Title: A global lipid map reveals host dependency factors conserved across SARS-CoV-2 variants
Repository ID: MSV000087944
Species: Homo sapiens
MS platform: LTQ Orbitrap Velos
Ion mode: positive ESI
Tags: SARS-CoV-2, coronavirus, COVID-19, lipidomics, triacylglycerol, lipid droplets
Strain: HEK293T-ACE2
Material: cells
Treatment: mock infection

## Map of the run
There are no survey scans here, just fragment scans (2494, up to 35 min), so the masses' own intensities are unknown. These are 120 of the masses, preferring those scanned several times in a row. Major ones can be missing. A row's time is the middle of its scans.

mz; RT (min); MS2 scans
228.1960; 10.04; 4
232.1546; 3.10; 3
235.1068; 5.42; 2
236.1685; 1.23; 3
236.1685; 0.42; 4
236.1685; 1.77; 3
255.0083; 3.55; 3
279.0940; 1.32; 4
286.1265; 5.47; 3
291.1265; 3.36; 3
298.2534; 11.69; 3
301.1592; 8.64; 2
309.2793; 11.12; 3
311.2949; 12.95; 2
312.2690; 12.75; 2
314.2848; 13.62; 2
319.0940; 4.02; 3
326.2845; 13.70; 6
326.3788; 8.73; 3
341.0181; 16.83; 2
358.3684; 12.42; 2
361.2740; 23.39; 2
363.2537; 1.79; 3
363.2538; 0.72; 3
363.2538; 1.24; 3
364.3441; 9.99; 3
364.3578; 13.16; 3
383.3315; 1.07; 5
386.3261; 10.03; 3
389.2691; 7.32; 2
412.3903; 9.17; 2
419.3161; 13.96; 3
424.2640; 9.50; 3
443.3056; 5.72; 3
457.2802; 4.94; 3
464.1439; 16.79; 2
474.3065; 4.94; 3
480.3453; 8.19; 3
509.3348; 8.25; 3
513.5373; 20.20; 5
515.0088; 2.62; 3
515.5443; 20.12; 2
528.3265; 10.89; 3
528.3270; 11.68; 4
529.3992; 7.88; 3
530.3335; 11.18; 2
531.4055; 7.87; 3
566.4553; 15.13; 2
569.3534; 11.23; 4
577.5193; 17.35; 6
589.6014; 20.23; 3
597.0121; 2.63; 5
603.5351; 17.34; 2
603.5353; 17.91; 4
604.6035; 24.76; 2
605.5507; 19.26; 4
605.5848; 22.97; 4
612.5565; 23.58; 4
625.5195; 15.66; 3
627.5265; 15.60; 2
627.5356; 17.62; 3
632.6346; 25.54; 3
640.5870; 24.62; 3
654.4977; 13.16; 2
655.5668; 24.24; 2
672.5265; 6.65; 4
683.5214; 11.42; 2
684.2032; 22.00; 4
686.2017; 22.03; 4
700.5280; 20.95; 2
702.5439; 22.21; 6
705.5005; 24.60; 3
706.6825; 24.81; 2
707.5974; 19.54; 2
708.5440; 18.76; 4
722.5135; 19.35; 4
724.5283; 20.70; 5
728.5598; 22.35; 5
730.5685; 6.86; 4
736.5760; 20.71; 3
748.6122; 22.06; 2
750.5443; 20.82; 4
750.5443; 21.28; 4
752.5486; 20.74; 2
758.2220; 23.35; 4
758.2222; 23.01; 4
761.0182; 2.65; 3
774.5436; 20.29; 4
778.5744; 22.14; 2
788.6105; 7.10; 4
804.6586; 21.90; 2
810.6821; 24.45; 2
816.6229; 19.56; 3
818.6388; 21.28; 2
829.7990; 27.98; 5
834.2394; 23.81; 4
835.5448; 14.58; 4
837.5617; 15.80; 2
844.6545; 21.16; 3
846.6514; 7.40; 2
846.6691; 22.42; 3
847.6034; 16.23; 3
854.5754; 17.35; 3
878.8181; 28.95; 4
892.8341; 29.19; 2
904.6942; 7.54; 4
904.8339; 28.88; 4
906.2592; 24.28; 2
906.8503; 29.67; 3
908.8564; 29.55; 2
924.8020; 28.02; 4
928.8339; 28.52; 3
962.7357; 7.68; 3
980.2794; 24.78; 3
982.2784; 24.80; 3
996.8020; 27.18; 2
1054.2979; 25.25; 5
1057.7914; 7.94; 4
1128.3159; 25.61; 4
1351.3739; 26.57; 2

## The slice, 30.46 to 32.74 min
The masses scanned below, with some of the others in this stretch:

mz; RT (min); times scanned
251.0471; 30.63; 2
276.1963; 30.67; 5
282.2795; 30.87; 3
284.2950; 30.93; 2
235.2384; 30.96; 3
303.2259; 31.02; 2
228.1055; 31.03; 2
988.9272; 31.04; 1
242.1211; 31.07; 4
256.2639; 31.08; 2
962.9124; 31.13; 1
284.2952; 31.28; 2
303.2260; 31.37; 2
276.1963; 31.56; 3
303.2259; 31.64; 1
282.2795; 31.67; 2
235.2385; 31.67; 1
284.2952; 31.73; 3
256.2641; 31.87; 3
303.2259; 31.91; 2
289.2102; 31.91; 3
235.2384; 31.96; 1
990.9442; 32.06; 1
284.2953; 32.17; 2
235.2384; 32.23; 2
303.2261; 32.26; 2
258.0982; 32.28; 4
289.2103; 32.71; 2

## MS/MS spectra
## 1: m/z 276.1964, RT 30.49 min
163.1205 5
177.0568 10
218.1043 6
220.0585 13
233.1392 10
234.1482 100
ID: Ion formula C17H26NO2+; adduct and structure open. A better scan would help confirm this.

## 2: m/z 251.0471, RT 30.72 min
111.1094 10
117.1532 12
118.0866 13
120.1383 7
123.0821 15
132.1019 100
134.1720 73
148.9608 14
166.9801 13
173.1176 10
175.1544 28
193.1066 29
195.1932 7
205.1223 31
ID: No confident match or formula.

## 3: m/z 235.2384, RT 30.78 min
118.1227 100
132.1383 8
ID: Tentative composition C12H31N2O2+. (p = 0.76).
Assigned peaks:
- m/z 118.1227 C6H16NO+
- m/z 132.1383 C7H18NO+

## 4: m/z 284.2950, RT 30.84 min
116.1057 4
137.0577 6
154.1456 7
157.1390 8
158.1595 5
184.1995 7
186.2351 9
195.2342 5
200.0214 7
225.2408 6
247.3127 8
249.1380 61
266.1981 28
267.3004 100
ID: Tentative composition C18H38NO+. Some main peaks are unassigned, so the spectrum may be mixed.

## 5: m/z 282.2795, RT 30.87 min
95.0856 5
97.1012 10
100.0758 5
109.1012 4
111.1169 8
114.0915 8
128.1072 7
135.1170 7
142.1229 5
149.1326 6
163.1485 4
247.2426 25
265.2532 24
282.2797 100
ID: Tentatively the lipid FA 18:1 amide (C18H35NO, [M+H]+). (p = 0.61).
Assigned peaks:
- m/z 95.0856 C7H11+
- m/z 97.1012 C7H13+
- m/z 100.0758 C5H10NO+
- m/z 109.1012 C8H13+
- m/z 111.1169 C8H15+
- m/z 114.0915 C6H12NO+
- m/z 128.1072 C7H14NO+
- m/z 135.1170 C10H15+
- m/z 142.1229 C8H16NO+
- m/z 149.1326 C11H17+
- m/z 247.2426 C18H31+ (H2O + NH3 lost)
- m/z 265.2532 C18H33O+ (NH3 lost)
- m/z 282.2797 precursor

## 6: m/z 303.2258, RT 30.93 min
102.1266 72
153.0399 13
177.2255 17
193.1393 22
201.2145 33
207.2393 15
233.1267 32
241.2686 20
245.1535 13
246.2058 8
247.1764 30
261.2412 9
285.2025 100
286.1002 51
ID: Tentative composition C13H32N2NaO4+. This ion alone may not settle the call. Some main peaks are unassigned, so the spectrum may be mixed.

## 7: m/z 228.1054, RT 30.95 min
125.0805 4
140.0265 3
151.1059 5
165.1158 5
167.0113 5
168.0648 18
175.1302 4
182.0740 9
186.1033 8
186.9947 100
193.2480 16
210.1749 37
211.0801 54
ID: Tentative composition C11H18NO2S+. A better scan would help confirm this. Some main peaks are unassigned, so the spectrum may be mixed.

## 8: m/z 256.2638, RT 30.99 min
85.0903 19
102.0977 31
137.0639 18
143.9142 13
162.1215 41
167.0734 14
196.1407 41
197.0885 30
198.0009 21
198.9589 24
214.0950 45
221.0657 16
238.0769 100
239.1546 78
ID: Tentative composition C16H34NO+. Some main peaks are unassigned, so the spectrum may be mixed.

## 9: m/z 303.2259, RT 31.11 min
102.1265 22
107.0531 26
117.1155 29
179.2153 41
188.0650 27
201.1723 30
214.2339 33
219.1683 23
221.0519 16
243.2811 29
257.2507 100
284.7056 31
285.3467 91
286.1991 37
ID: Tentative composition C13H32N2NaO4+. This ion alone may not settle the call. Some main peaks are unassigned, so the spectrum may be mixed.

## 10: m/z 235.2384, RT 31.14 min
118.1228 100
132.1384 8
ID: Tentative composition C12H31N2O2+. (p = 0.81).
Assigned peaks:
- m/z 118.1228 C6H16NO+
- m/z 132.1384 C7H18NO+

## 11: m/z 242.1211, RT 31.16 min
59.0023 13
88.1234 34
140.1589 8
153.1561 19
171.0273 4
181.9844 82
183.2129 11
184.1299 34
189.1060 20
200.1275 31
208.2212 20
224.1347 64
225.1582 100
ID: Tentative composition C12H20NO2S+. A better scan would help confirm this. Some main peaks are unassigned, so the spectrum may be mixed.

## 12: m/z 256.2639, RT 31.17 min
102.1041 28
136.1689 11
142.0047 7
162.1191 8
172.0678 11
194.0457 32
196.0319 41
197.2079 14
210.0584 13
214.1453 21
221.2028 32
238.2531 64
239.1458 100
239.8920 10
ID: Tentative composition C16H34NO+. A better scan would help confirm this. Some main peaks are unassigned, so the spectrum may be mixed.

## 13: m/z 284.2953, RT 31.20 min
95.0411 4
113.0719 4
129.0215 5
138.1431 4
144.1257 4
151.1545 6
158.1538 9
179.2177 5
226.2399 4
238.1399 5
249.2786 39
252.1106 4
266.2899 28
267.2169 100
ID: Tentative composition C18H38NO+. Some main peaks are unassigned, so the spectrum may be mixed.

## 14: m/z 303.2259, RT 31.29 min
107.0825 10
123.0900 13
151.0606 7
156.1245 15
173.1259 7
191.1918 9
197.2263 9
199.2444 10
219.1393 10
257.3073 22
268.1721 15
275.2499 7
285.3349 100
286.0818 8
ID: Low-mass fragments fit 156.1245 C6H14N5+.

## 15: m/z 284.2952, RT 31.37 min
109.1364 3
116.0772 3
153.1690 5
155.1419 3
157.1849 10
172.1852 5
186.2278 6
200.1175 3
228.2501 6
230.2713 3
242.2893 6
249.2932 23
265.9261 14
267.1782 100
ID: Tentative composition C18H38NO+. Some main peaks are unassigned, so the spectrum may be mixed.

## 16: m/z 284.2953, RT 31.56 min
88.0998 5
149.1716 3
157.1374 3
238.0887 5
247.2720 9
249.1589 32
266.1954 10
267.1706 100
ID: Tentative composition C18H38NO+. Some main peaks are unassigned, so the spectrum may be mixed.

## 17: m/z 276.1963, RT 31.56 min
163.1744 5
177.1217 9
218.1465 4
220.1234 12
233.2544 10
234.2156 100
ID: Ion formula C17H26NO2+; adduct and structure open. A better scan would help confirm this. Some main peaks are unassigned, so the spectrum may be mixed.

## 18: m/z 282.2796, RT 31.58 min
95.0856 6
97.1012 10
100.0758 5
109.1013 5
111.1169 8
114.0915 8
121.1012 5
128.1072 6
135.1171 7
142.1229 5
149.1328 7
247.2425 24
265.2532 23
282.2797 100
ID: Tentatively the lipid FA 18:1 amide (C18H35NO, [M+H]+). (p = 0.61).
Assigned peaks:
- m/z 95.0856 C7H11+
- m/z 97.1012 C7H13+
- m/z 100.0758 C5H10NO+
- m/z 109.1013 C8H13+
- m/z 111.1169 C8H15+
- m/z 114.0915 C6H12NO+
- m/z 121.1012 C9H13+
- m/z 128.1072 C7H14NO+
- m/z 135.1171 C10H15+
- m/z 142.1229 C8H16NO+
- m/z 149.1328 C11H17+
- m/z 247.2425 C18H31+ (H2O + NH3 lost)
- m/z 265.2532 C18H33O+ (NH3 lost)
- m/z 282.2797 precursor

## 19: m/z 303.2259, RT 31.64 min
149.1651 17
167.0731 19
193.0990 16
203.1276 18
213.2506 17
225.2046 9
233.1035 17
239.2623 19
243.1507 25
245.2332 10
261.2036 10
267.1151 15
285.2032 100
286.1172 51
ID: Tentative composition C13H32N2NaO4+. This ion alone may not settle the call. Some main peaks are unassigned, so the spectrum may be mixed.

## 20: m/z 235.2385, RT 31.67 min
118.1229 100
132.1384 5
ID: Tentative composition C12H31N2O2+. (p = 0.81).
Assigned peaks:
- m/z 118.1229 C6H16NO+
- m/z 132.1384 C7H18NO+

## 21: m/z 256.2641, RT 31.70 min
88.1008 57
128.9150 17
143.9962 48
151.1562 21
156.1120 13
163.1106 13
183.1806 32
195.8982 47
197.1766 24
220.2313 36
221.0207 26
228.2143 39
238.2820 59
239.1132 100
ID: Tentative composition C16H34NO+. A better scan would help confirm this. Some main peaks are unassigned, so the spectrum may be mixed.

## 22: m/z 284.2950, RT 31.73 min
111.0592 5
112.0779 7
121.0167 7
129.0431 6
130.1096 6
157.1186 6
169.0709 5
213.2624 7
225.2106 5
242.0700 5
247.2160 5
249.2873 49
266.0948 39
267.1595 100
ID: Tentative composition C18H38NO+. Some main peaks are unassigned, so the spectrum may be mixed.

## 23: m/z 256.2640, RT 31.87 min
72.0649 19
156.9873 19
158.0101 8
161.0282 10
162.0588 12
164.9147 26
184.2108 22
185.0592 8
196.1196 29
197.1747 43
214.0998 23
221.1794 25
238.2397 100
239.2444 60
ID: Tentative composition C16H34NO+. A better scan would help confirm this. Some main peaks are unassigned, so the spectrum may be mixed.

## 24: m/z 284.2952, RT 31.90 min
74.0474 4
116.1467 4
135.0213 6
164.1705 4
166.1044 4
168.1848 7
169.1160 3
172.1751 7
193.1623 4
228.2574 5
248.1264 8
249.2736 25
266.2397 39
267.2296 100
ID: Tentative composition C18H38NO+. Some main peaks are unassigned, so the spectrum may be mixed.

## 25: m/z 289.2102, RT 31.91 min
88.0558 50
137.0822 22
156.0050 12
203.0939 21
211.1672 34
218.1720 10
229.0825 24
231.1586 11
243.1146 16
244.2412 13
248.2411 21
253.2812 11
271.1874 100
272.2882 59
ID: Low-mass fragments fit 137.0822 C6H9N4+.

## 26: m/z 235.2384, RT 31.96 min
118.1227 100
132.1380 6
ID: Tentative composition C12H31N2O2+. (p = 0.81).
Assigned peaks:
- m/z 118.1227 C6H16NO+
- m/z 132.1380 C7H18NO+

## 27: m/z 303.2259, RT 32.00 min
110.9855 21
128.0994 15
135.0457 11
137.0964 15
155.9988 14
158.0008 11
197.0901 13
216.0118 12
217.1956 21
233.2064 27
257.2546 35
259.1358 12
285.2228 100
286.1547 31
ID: Tentative composition C13H32N2NaO4+. This ion alone may not settle the call. Some main peaks are unassigned, so the spectrum may be mixed.

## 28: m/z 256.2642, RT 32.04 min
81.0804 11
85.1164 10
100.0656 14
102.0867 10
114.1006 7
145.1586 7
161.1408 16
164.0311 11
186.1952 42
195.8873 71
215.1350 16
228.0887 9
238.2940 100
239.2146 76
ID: Tentative composition C16H34NO+. A better scan would help confirm this. Some main peaks are unassigned, so the spectrum may be mixed.

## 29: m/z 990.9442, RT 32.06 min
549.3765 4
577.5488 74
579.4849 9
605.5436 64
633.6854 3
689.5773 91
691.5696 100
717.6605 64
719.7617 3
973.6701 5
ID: Ion formula C63H124NO6+; adduct and structure open. Some main peaks are unassigned, so the spectrum may be mixed.

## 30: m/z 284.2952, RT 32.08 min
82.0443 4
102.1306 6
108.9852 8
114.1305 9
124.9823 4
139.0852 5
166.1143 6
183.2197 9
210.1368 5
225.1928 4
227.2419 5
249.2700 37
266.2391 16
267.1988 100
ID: Tentative composition C18H38NO+. Some main peaks are unassigned, so the spectrum may be mixed.

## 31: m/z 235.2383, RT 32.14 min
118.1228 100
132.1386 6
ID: Tentative composition C12H31N2O2+. (p = 0.73).
Assigned peaks:
- m/z 118.1228 C6H16NO+
- m/z 132.1386 C7H18NO+

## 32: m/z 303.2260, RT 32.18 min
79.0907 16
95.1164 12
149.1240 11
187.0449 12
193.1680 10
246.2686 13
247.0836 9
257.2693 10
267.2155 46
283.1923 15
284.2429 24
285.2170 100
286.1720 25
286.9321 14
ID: Tentative composition C13H32N2NaO4+. This ion alone may not settle the call. Some main peaks are unassigned, so the spectrum may be mixed.

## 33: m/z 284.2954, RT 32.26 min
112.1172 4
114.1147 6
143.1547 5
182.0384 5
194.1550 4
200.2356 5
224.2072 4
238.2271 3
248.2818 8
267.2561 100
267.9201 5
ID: Ion formula C18H38NO+; adduct and structure open.

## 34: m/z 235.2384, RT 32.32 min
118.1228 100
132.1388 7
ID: Tentative composition C12H31N2O2+. (p = 0.81).
Assigned peaks:
- m/z 118.1228 C6H16NO+
- m/z 132.1388 C7H18NO+

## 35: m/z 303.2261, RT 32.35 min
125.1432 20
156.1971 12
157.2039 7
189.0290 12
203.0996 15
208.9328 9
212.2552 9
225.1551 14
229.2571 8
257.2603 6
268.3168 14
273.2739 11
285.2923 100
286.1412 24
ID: Tentative composition C13H32N2NaO4+. This ion alone may not settle the call. Some main peaks are unassigned, so the spectrum may be mixed.

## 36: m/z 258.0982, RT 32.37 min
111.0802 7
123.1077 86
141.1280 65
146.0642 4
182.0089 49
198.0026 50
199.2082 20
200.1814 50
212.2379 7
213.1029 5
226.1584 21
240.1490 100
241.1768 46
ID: Low-mass fragments fit 111.0802 C7H11O+.

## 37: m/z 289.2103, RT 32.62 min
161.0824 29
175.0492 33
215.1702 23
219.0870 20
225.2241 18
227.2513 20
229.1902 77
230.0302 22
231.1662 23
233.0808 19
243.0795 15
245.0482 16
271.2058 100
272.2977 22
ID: Losses from the precursor: C2H4O2 to 229.1902.

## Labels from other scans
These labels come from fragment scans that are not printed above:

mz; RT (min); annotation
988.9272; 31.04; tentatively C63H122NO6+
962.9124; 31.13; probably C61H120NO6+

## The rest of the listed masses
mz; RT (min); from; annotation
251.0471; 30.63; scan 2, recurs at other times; unknown (perhaps background, or a peak's tail)
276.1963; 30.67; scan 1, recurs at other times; probably C17H26NO2+ (perhaps background, or a peak's tail)
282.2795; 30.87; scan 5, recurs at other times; tentatively FA 18:1 amide, C18H35NO [M+H]+, usually a lab contaminant (perhaps background, or a peak's tail)
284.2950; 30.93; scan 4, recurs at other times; tentatively C18H38NO+ (the spectrum may be mixed) (perhaps background, or a peak's tail)
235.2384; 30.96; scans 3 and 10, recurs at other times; tentatively C12H31N2O2+ (perhaps background, or a peak's tail)
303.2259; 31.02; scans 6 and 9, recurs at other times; tentatively C13H32N2NaO4+ (the spectrum may be mixed) (perhaps background, or a peak's tail)
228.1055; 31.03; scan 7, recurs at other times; tentatively C11H18NO2S+ (the spectrum may be mixed) (perhaps background, or a peak's tail)
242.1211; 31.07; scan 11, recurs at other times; tentatively C12H20NO2S+ (the spectrum may be mixed) (perhaps background, or a peak's tail)
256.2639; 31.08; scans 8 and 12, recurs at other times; tentatively C16H34NO+ (the spectrum may be mixed) (perhaps background, or a peak's tail)
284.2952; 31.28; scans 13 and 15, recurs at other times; tentatively C18H38NO+ (the spectrum may be mixed) (perhaps background, or a peak's tail)
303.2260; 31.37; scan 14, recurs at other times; unknown (perhaps background, or a peak's tail)
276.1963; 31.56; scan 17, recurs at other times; probably C17H26NO2+ (the spectrum may be mixed) (perhaps background, or a peak's tail)
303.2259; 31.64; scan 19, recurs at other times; tentatively C13H32N2NaO4+ (the spectrum may be mixed) (perhaps background, or a peak's tail)
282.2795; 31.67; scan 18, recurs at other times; tentatively FA 18:1 amide, C18H35NO [M+H]+, usually a lab contaminant (perhaps background, or a peak's tail)
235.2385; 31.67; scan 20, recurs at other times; tentatively C12H31N2O2+ (perhaps background, or a peak's tail)
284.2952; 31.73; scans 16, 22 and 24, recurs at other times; tentatively C18H38NO+ (the spectrum may be mixed) (perhaps background, or a peak's tail)
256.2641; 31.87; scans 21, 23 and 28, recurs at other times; tentatively C16H34NO+ (the spectrum may be mixed) (perhaps background, or a peak's tail)
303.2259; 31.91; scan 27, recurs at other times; tentatively C13H32N2NaO4+ (the spectrum may be mixed) (perhaps background, or a peak's tail)
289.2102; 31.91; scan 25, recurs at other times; unknown (perhaps background, or a peak's tail)
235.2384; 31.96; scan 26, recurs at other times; tentatively C12H31N2O2+ (perhaps background, or a peak's tail)
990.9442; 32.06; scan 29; probably C63H124NO6+ (the spectrum may be mixed)
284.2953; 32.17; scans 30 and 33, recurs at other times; tentatively C18H38NO+ (the spectrum may be mixed) (perhaps background, or a peak's tail)
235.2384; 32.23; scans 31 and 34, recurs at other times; tentatively C12H31N2O2+ (perhaps background, or a peak's tail)
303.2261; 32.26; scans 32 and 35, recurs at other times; tentatively C13H32N2NaO4+ (the spectrum may be mixed) (perhaps background, or a peak's tail)
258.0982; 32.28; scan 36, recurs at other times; unknown (perhaps background, or a peak's tail)
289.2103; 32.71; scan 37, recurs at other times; unknown (perhaps background, or a peak's tail)